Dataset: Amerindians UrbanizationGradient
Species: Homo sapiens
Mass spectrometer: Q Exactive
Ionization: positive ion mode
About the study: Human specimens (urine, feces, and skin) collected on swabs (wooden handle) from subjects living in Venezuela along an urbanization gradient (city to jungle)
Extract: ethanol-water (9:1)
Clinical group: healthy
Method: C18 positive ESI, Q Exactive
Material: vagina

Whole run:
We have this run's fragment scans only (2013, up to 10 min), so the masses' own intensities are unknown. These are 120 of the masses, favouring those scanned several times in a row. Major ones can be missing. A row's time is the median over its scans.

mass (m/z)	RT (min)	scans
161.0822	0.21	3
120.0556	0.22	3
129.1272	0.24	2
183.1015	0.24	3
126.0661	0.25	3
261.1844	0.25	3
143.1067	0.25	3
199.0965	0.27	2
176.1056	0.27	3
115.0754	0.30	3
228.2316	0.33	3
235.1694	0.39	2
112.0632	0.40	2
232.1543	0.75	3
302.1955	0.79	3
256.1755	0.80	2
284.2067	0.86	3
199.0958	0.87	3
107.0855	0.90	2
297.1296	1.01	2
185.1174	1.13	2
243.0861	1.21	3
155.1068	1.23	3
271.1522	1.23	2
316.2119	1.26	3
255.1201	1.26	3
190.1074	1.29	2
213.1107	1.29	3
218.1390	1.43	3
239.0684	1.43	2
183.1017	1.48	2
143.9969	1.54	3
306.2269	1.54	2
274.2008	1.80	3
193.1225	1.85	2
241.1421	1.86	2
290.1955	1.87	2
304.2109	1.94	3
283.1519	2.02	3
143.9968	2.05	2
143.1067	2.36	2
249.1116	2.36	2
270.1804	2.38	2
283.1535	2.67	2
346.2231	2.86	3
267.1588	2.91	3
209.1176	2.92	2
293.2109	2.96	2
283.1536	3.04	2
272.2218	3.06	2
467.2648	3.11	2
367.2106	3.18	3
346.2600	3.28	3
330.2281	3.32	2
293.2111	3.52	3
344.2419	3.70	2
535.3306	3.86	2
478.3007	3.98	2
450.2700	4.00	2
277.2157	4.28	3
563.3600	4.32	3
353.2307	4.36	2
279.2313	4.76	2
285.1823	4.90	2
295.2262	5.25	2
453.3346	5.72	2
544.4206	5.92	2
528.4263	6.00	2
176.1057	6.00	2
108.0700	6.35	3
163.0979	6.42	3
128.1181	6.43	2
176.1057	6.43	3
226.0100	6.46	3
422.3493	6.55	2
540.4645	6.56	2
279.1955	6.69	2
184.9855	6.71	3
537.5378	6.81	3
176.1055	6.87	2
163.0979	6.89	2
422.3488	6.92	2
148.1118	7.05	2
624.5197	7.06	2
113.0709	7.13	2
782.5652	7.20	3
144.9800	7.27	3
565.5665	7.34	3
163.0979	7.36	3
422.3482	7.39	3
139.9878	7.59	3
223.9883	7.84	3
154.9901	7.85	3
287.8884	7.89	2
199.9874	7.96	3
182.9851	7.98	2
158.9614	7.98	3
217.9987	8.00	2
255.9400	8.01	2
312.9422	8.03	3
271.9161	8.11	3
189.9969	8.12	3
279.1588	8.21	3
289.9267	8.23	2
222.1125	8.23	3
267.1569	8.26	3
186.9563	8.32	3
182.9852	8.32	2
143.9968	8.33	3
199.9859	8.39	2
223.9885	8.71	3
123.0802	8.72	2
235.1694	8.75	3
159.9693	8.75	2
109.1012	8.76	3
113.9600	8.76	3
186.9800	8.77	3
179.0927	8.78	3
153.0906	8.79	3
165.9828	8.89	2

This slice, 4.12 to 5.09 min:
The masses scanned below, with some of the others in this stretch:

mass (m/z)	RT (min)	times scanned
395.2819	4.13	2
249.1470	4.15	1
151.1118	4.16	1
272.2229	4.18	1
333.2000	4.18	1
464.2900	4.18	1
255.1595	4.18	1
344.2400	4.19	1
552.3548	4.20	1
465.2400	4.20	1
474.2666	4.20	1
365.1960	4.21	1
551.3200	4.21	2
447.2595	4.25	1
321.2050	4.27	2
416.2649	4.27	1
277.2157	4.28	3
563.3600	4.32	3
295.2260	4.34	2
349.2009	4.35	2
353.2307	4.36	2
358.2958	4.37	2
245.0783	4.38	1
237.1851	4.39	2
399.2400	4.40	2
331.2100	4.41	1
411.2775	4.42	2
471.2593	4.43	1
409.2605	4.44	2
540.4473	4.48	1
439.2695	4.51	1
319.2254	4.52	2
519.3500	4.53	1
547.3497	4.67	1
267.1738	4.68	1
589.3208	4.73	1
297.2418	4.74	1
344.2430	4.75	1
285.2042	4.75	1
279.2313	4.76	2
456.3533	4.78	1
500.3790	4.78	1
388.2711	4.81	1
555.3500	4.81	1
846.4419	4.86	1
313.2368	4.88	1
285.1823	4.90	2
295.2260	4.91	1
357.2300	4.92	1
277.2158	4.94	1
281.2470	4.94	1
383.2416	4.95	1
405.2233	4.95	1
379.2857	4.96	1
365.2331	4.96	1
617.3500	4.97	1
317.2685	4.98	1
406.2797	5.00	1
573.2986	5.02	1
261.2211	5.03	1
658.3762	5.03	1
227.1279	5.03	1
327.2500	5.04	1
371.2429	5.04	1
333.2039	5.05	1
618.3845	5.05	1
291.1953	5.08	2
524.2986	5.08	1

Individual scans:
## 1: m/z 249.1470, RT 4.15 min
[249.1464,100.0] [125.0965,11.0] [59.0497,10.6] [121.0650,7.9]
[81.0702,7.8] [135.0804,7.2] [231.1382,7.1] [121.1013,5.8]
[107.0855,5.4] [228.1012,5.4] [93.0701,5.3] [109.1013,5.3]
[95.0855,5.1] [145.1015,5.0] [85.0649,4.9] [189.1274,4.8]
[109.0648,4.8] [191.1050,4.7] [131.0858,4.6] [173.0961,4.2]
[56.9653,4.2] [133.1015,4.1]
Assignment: Formula candidates: C15H21O3+, score 0.78. If C15H21O3+: fragment formulas: 231.1382 C15H19O2+, 189.1274 C13H17O+, 173.0961 C12H13O+, 145.1015 C11H13+, 135.0804 C9H11O+, 131.0858 C10H11+, 121.0650 C8H9O+, 109.1013 C8H13+, 109.0648 C7H9O+, 107.0855 C8H11+, 95.0855 C7H11+, 93.0701 C7H9+, 85.0649 C5H9O+, 81.0702 C6H9+, 59.0497 C3H7O+. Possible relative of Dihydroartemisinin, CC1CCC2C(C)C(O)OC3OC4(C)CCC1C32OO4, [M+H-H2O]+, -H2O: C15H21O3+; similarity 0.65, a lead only.

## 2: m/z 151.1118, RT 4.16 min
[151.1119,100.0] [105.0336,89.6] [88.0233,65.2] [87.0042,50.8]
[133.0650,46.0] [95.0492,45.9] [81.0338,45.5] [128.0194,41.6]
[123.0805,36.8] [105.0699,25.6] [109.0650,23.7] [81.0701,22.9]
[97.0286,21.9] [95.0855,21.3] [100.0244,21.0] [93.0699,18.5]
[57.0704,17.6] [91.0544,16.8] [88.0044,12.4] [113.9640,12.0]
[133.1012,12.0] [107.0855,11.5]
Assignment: Ion formula C10H15O+; adduct and structure open.

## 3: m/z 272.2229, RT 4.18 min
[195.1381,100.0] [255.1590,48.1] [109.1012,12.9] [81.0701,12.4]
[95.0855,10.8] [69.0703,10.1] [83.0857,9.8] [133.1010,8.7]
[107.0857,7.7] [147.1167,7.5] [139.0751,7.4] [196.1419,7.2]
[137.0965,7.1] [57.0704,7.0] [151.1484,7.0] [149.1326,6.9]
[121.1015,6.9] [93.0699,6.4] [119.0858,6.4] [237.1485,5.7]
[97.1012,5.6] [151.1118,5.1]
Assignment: C15H30NO3+; most likely C15H26O3 as [M+NH4]+. No structure assigned.
Assigned peaks:
57.0704: C4H9+
69.0703: C5H9+
81.0701: C6H9+ loss of C9H21NO3
83.0857: C6H11+ loss of C9H19NO3
93.0699: C7H9+
95.0855: C7H11+ loss of C8H19NO3
97.1012: C7H13+ loss of C8H17NO3
107.0857: C8H11+
109.1012: C8H13+ loss of C7H17NO3
119.0858: C9H11+
137.0965: C9H13O+
139.0751: C8H11O2+
147.1167: C11H15+
149.1326: C11H17+
151.1484: C11H19+ loss of C4H11NO3
195.1381: C12H19O2+

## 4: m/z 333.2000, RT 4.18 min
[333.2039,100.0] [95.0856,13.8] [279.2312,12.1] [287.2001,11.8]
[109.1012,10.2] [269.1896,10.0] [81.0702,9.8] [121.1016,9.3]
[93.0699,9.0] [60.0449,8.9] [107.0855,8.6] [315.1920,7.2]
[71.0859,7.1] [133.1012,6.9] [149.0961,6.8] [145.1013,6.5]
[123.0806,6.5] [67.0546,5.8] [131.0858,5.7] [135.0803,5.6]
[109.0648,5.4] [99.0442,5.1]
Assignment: Small ions: 145.1013 C11H13+, 131.0858 C10H11+, 109.1012 C8H13+, 107.0855 C8H11+, 95.0856 C7H11+, 93.0699 C7H9+, 81.0702 C6H9+, 71.0859 C5H11+, 67.0546 C5H7+, 60.0449 C2H6NO+.

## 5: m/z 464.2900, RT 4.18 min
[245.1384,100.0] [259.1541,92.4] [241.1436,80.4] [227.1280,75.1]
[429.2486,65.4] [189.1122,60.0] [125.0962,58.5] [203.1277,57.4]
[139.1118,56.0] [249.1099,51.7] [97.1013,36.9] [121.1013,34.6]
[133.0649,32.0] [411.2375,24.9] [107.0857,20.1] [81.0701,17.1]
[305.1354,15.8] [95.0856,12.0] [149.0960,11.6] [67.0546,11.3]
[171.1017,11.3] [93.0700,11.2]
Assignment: Small ions: 107.0857 C8H11+, 97.1013 C7H13+, 95.0856 C7H11+, 93.0700 C7H9+, 81.0701 C6H9+, 67.0546 C5H7+.

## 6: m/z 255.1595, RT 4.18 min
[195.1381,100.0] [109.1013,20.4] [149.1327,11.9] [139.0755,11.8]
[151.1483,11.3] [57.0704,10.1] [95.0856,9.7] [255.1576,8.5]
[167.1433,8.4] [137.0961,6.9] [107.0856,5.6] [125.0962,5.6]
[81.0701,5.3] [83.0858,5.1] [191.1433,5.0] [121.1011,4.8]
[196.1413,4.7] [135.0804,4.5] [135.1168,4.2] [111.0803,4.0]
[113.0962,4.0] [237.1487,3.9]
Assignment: Ion formula C14H23O4+; adduct and structure open.
Assigned peaks:
57.0704: C4H9+ loss of C10H14O4
81.0701: C6H9+ loss of C8H14O4
83.0858: C6H11+ loss of C8H12O4
95.0856: C7H11+ loss of C7H12O4
107.0856: C8H11+ loss of C6H12O4
109.1013: C8H13+ loss of C6H10O4
111.0803: C7H11O+ loss of C7H12O3
135.0804: C9H11O+ loss of C5H12O3
135.1168: C10H15+ loss of C4H8O4
137.0961: C9H13O+ loss of C5H10O3
139.0755: C8H11O2+ loss of C6H12O2
149.1327: C11H17+ loss of C3H6O4
151.1483: C11H19+ loss of C3H4O4
167.1433: C11H19O+ loss of C3H4O3
191.1433: C13H19O+ loss of CH2O2 + H2O
195.1381: C12H19O2+ loss of C2H4O2
255.1576: C14H23O4+ precursor

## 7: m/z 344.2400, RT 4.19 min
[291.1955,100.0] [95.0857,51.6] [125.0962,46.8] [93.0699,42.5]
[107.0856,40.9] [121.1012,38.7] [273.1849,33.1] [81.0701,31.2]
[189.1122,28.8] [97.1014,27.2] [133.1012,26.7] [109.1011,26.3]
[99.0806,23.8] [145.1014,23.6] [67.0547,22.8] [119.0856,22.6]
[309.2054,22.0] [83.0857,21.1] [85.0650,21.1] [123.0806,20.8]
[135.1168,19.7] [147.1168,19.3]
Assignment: Small ions: 147.1168 C11H15+, 145.1014 C11H13+, 135.1168 C10H15+, 119.0856 C9H11+, 109.1011 C8H13+, 107.0856 C8H11+, 97.1014 C7H13+, 95.0857 C7H11+, 93.0699 C7H9+, 83.0857 C6H11+, 81.0701 C6H9+, 67.0547 C5H7+.

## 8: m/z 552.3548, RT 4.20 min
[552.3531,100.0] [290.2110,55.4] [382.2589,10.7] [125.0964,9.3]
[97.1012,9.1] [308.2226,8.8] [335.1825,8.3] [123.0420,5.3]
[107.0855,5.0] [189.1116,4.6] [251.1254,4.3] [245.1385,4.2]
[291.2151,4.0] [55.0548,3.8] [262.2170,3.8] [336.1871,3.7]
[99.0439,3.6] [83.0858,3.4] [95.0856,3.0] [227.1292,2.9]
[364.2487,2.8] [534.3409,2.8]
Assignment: Small ions: 107.0855 C8H11+, 97.1012 C7H13+, 95.0856 C7H11+, 83.0858 C6H11+, 55.0548 C4H7+.

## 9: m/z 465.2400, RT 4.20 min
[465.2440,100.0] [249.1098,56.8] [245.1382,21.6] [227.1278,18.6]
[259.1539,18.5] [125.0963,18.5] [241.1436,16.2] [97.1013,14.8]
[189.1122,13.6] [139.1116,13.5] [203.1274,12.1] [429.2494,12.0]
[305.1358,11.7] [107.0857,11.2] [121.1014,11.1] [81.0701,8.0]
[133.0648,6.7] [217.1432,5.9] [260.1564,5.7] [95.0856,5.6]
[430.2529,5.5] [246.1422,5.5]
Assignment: Small ions: 107.0857 C8H11+, 97.1013 C7H13+, 95.0856 C7H11+, 81.0701 C6H9+.

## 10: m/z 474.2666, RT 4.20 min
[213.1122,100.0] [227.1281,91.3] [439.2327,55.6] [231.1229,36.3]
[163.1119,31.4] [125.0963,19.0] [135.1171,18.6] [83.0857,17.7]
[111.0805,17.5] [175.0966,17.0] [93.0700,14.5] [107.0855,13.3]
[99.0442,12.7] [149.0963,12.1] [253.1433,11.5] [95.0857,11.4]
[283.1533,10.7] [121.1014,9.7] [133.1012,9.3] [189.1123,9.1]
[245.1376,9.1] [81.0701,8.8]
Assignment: Small ions: 135.1171 C10H15+, 107.0855 C8H11+, 95.0857 C7H11+, 93.0700 C7H9+, 83.0857 C6H11+, 81.0701 C6H9+. Formula candidates: C27H40NO4S+, score 0.48.

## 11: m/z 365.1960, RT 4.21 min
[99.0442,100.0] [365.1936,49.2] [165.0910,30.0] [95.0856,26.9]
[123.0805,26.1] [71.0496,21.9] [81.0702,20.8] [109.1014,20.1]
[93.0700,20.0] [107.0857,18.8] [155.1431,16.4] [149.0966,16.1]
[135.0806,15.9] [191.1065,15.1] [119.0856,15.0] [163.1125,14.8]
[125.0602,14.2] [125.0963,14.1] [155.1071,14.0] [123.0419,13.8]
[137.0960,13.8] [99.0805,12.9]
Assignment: Best ion formula, uncertain: C18H30NaO6+. Another ion of the same compound would help confirm this.
Assigned peaks:
71.0496: C4H7O+
81.0702: C6H9+
93.0700: C7H9+
95.0856: C7H11+
99.0442: C5H7O2+
99.0805: C6H11O+
107.0857: C8H11+
109.1014: C8H13+
119.0856: C9H11+
123.0419: C5H8NaO2+
125.0602: C7H9O2+
135.0806: C9H11O+
137.0960: C9H13O+
149.0966: C10H13O+
155.1071: C9H15O2+
155.1431: C10H19O+
163.1125: C11H15O+
165.0910: C10H13O2+
191.1065: C12H15O2+
365.1936: C18H30NaO6+ precursor

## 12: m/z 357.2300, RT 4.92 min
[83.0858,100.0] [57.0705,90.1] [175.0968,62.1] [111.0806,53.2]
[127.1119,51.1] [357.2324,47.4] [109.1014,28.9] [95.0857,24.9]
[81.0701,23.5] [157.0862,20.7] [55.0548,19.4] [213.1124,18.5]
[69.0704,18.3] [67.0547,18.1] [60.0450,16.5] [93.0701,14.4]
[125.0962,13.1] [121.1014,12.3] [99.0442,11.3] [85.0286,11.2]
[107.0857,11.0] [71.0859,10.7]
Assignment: Best ion formula, uncertain: C19H33O6+.
Assigned peaks:
55.0548: C4H7+
57.0705: C4H9+
67.0547: C5H7+
69.0704: C5H9+
71.0859: C5H11+
81.0701: C6H9+
83.0858: C6H11+
85.0286: C4H5O2+
93.0701: C7H9+
95.0857: C7H11+
99.0442: C5H7O2+
107.0857: C8H11+
109.1014: C8H13+
111.0806: C7H11O+
127.1119: C8H15O+
157.0862: C8H13O3+
175.0968: C8H15O4+ loss of C11H18O2
213.1124: C11H17O4+ loss of C8H16O2

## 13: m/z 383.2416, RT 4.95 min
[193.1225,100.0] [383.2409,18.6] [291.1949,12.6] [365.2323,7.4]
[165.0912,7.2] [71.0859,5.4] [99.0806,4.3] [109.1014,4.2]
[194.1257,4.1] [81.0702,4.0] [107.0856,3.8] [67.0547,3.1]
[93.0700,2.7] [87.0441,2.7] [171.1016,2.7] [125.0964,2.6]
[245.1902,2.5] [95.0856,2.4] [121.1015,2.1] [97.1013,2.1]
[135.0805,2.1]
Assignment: C21H35O6+; most likely C21H34O6 as [M+H]+. No structure assigned.
Assigned peaks:
71.0859: C5H11+
99.0806: C6H11O+
109.1014: C8H13+
165.0912: C10H13O2+
193.1225: C12H17O2+ loss of C9H18O4
291.1949: C18H27O3+ loss of C3H8O3
365.2323: C21H33O5+ loss of H2O
383.2409: C21H35O6+ precursor

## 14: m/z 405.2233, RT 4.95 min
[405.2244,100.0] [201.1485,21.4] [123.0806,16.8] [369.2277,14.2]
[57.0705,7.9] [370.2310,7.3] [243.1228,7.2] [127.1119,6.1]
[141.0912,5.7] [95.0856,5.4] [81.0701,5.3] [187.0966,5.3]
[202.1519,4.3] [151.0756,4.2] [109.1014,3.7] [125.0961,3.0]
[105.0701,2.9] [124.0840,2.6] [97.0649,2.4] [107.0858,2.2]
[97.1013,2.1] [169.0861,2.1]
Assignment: Elutes with scan 13, and together they fit one molecule, C21H34O6, as [M+H]+ there and [M+Na]+ here. That would make the ion C21H34NaO6+.
Assigned peaks:
57.0705: C4H9+
81.0701: C6H9+
95.0856: C7H11+
97.0649: C6H9O+
97.1013: C7H13+
105.0701: C8H9+
107.0858: C8H11+
109.1014: C8H13+
127.1119: C8H15O+
141.0912: C8H13O2+
151.0756: C9H11O2+
169.0861: C9H13O3+
187.0966: C9H15O4+
201.1485: C11H21O3+
243.1228: C12H19O5+ loss of C9H15NaO
369.2277: C20H33O6+ loss of CHNa
405.2244: C21H34NaO6+ precursor

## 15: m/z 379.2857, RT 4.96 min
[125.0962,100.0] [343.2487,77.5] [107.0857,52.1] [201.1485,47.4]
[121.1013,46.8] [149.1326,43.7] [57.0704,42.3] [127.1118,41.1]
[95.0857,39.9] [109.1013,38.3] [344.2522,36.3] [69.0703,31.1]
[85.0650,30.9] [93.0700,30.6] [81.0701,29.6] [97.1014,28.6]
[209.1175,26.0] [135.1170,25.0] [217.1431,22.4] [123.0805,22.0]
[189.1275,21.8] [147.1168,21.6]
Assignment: Best ion formula, uncertain: C23H39O4+.
Assigned peaks:
57.0704: C4H9+
69.0703: C5H9+
81.0701: C6H9+
85.0650: C5H9O+
93.0700: C7H9+
95.0857: C7H11+
97.1014: C7H13+
107.0857: C8H11+
109.1013: C8H13+
127.1118: C8H15O+
135.1170: C10H15+
147.1168: C11H15+
149.1326: C11H17+
189.1275: C13H17O+ loss of C10H22O3
201.1485: C11H21O3+ loss of C12H18O
209.1175: C12H17O3+ loss of C11H22O
217.1431: C11H21O4+ loss of C12H18

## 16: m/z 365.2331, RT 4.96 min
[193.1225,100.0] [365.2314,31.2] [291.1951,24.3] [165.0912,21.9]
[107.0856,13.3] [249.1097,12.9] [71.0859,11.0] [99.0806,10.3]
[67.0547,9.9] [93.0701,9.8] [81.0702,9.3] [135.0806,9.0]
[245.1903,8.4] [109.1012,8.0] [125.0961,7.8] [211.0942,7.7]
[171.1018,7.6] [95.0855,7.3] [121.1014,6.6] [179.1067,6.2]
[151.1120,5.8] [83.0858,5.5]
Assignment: Appears at about the same time as scan 13, and the two masses fit one molecule, C21H34O6, as [M+H]+ there and [M+H-H2O]+ here. So this ion is probably C21H33O5+.
Possible structures for C21H32O5 [M+H]+ (probability):
CC(C)=CCC(O)C1(O)C(O)=C(C(=O)CC(C)C)C(=O)C1CC=C(C)C (0.17)
CCC(C)C(=O)C1=C(O)C(O)(C(O)CC=C(C)C)C(CC=C(C)C)C1=O (0.09)
CC(C)=CCC1=C(O)C(O)(CCC(C)C)C(=O)C(C(=O)CC(C)C)=C1O (0.03)
something else (0.71)
Assigned peaks:
67.0547: C5H7+
71.0859: C5H11+
81.0702: C6H9+
83.0858: C6H11+
93.0701: C7H9+
95.0855: C7H11+
99.0806: C6H11O+
107.0856: C8H11+
109.1012: C8H13+
135.0806: C9H11O+
151.1120: C10H15O+
165.0912: C10H13O2+
171.1018: C9H15O3+ loss of C12H18O2
179.1067: C11H15O2+ loss of C10H18O3
193.1225: C12H17O2+ loss of C9H16O3
245.1903: C17H25O+ loss of C4H8O4
291.1951: C18H27O3+ loss of C3H6O2
365.2314: C21H33O5+ precursor

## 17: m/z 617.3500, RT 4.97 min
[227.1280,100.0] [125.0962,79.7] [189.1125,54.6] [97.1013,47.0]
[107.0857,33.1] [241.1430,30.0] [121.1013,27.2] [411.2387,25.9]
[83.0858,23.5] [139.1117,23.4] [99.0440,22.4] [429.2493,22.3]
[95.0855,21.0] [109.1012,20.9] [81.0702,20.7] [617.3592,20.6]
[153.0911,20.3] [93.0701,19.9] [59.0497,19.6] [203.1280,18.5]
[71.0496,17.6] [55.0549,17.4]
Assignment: Best ion formula, uncertain: C31H53O12+.
Assigned peaks:
55.0549: C4H7+
59.0497: C3H7O+
71.0496: C4H7O+
81.0702: C6H9+
83.0858: C6H11+
93.0701: C7H9+
95.0855: C7H11+
97.1013: C7H13+
99.0440: C5H7O2+
107.0857: C8H11+
109.1012: C8H13+
139.1117: C9H15O+
153.0911: C9H13O2+
189.1125: C9H17O4+
203.1280: C10H19O4+
227.1280: C12H19O4+
241.1430: C13H21O4+
411.2387: C22H35O7+
429.2493: C22H37O8+ loss of C9H16O4
617.3592: C31H53O12+ precursor

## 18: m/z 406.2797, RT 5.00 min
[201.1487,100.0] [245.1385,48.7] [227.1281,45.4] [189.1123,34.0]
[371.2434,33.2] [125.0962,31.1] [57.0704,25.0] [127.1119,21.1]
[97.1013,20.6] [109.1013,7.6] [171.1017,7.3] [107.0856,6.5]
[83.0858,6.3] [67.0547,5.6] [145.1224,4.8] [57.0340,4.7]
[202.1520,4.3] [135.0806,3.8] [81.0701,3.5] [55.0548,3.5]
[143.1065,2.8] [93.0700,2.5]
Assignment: Best ion formula, uncertain: C20H40NO7+.
Assigned peaks:
57.0340: C3H5O+
57.0704: C4H9+
67.0547: C5H7+
83.0858: C6H11+
97.1013: C7H13+
107.0856: C8H11+
109.1013: C8H13+
127.1119: C8H15O+
145.1224: C8H17O2+
171.1017: C9H15O3+
189.1123: C9H17O4+
201.1487: C11H21O3+
245.1385: C12H21O5+ loss of C8H19NO2
371.2434: C20H35O6+ loss of H2O + NH3

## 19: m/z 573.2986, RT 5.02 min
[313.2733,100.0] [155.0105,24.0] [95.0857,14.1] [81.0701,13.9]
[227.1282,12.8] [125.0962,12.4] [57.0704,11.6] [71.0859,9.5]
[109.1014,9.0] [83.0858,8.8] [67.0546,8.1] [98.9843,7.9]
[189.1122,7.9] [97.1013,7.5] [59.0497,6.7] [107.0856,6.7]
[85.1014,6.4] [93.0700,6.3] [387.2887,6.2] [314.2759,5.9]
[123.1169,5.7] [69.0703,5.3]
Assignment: Probably LPI 16:0, C25H49O12P, as [M+H]+.
Assigned peaks:
57.0704: C4H9+
59.0497: C3H7O+
67.0546: C5H7+
69.0703: C5H9+
71.0859: C5H11+
81.0701: C6H9+
83.0858: C6H11+
85.1014: C6H13+
93.0700: C7H9+
95.0857: C7H11+
97.1013: C7H13+
98.9843: H4O4P+
107.0856: C8H11+
109.1014: C8H13+
123.1169: C9H15+
155.0105: C3H8O5P+
189.1122: C9H17O4+
227.1282: C12H19O4+
313.2733: C19H37O3+

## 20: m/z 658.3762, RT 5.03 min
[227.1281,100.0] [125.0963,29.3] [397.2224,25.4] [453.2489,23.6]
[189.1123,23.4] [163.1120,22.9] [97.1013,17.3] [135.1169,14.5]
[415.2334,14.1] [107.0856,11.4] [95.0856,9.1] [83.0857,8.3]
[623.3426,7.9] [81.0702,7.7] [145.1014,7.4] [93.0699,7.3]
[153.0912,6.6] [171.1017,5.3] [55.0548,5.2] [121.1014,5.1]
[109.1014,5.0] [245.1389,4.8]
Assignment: Small ions: 145.1014 C11H13+, 135.1169 C10H15+, 109.1014 C8H13+, 107.0856 C8H11+, 97.1013 C7H13+, 95.0856 C7H11+, 93.0699 C7H9+, 83.0857 C6H11+, 81.0702 C6H9+, 55.0548 C4H7+. Formula candidates: C33H56NO12+, score 0.08.

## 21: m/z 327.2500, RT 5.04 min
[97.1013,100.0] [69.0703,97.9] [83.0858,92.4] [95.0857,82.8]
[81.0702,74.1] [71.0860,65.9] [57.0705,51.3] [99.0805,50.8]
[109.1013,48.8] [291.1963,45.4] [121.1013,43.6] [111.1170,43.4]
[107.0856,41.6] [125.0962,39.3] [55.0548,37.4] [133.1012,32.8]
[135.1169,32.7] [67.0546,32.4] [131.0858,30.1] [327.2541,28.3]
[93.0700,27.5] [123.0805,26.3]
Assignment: Small ions: 111.1170 C8H15+, 109.1013 C8H13+, 107.0856 C8H11+, 97.1013 C7H13+, 95.0857 C7H11+, 93.0700 C7H9+, 83.0858 C6H11+, 81.0702 C6H9+, 71.0860 C5H11+, 69.0703 C5H9+, 67.0546 C5H7+, 57.0705 C4H9+, 55.0548 C4H7+.

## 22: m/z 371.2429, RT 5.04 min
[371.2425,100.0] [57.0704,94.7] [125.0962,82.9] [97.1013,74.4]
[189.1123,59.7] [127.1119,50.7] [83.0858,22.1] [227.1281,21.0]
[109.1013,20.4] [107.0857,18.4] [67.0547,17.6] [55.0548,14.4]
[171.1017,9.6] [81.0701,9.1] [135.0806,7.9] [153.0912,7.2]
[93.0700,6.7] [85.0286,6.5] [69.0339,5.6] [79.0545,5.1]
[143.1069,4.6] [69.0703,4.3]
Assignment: Best ion formula, uncertain: C20H35O6+.
Assigned peaks:
55.0548: C4H7+
57.0704: C4H9+
67.0547: C5H7+
69.0339: C4H5O+
69.0703: C5H9+
79.0545: C6H7+
81.0701: C6H9+
83.0858: C6H11+
85.0286: C4H5O2+
93.0700: C7H9+
97.1013: C7H13+
107.0857: C8H11+
109.1013: C8H13+
127.1119: C8H15O+
135.0806: C9H11O+
143.1069: C8H15O2+
153.0912: C9H13O2+
171.1017: C9H15O3+
189.1123: C9H17O4+ loss of C11H18O2
227.1281: C12H19O4+ loss of C8H16O2
371.2425: C20H35O6+ precursor

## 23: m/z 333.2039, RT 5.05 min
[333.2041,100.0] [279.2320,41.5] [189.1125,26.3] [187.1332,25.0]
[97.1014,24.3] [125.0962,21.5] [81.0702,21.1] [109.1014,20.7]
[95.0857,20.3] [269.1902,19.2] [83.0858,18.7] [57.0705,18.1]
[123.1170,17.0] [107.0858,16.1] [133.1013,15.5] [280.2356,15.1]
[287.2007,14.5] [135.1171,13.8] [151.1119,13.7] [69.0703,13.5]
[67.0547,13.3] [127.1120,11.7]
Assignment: Best ion formula, uncertain: C20H29O4+. A better scan would help confirm this.
Assigned peaks:
57.0705: C4H9+
67.0547: C5H7+
69.0703: C5H9+
81.0702: C6H9+
83.0858: C6H11+
95.0857: C7H11+
97.1014: C7H13+
107.0858: C8H11+
109.1014: C8H13+
123.1170: C9H15+
127.1120: C8H15O+
135.1171: C10H15+ loss of C10H14O4
151.1119: C10H15O+ loss of C10H14O3
187.1332: C10H19O3+ loss of C10H10O
189.1125: C9H17O4+ loss of C11H12
269.1902: C19H25O+ loss of CH2O2 + H2O
287.2007: C19H27O2+ loss of CH2O2
333.2041: C20H29O4+ precursor

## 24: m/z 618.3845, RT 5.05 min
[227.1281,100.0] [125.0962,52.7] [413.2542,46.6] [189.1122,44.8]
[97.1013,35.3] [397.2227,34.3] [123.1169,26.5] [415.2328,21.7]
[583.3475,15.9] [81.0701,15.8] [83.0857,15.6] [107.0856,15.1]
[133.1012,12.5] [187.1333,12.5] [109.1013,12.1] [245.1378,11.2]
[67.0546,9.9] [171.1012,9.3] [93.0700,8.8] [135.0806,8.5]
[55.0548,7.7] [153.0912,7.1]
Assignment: Best ion formula, uncertain: C31H56NO11+.
Assigned peaks:
55.0548: C4H7+
67.0546: C5H7+
81.0701: C6H9+
83.0857: C6H11+
93.0700: C7H9+
97.1013: C7H13+
107.0856: C8H11+
109.1013: C8H13+
123.1169: C9H15+
135.0806: C9H11O+
153.0912: C9H13O2+
171.1012: C9H15O3+
187.1333: C10H19O3+
189.1122: C9H17O4+
227.1281: C12H19O4+
245.1378: C12H21O5+
397.2227: C21H33O7+
413.2542: C22H37O7+
415.2328: C21H35O8+
583.3475: C31H51O10+ loss of H2O + NH3

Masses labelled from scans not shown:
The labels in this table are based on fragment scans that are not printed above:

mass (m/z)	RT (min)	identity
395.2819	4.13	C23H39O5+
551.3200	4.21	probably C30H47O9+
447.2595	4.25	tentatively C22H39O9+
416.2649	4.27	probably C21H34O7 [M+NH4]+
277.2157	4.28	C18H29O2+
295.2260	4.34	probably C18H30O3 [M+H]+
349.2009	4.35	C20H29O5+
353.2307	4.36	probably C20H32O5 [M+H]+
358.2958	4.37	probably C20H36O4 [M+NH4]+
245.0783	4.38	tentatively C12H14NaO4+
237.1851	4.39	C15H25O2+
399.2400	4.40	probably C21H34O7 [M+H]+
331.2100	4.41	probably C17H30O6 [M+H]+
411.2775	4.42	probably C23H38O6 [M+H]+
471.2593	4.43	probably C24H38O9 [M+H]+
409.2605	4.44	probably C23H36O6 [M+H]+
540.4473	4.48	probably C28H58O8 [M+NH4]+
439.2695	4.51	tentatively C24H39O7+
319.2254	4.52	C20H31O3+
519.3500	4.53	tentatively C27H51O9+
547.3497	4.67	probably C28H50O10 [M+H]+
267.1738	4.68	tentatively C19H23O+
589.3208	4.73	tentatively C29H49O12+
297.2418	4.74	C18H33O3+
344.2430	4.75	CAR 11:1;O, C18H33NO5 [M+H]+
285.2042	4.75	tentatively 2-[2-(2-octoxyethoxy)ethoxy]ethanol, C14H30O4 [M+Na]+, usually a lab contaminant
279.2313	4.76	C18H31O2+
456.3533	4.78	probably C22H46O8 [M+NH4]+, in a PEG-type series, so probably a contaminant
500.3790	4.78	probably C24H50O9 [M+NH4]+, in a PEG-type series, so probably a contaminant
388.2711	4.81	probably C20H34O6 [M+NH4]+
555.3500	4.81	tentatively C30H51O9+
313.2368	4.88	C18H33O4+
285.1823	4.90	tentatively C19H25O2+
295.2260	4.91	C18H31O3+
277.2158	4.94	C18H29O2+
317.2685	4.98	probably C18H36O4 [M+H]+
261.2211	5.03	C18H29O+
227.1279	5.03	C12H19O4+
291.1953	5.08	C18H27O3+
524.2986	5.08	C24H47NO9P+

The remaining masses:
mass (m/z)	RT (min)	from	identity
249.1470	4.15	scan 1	unknown
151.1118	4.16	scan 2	probably C10H15O+
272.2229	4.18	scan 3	probably C15H26O3 [M+NH4]+
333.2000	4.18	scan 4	unknown
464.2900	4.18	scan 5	unknown
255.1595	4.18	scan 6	C14H23O4+
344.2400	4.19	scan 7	unknown
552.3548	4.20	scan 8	unknown
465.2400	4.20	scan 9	unknown
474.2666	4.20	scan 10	unknown
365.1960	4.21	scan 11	tentatively C18H30NaO6+
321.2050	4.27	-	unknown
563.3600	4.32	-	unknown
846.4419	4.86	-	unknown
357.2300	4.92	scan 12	tentatively C19H33O6+
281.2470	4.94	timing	probably [M+H-2H2O]+ of the molecule that gives 317.2685 (C18H36O4)
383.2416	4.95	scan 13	probably C21H34O6 [M+H]+
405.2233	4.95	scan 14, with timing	probably [M+Na]+ of the molecule that gives 383.2416 (C21H34O6)
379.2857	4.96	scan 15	tentatively C23H39O4+
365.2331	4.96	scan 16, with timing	probably [M+H-H2O]+ of the molecule that gives 383.2416 (C21H34O6)
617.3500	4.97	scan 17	tentatively C31H53O12+
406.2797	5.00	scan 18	tentatively C20H40NO7+
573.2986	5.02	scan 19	likely LPI 16:0, C25H49O12P [M+H]+
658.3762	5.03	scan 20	unknown
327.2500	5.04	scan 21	unknown
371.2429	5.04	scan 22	tentatively C20H35O6+
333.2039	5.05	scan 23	tentatively C20H29O4+
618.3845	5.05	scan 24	tentatively C31H56NO11+

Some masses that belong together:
- At 4.95 min, 3 masses probably come from one molecule, C21H34O6: 383.2416 [M+H]+, 405.2233 [M+Na]+ and 365.2331 [M+H-H2O]+.
- At 4.98 min, 2 masses probably come from one molecule, C18H36O4: 317.2685 [M+H]+ and 281.2470 [M+H-2H2O]+.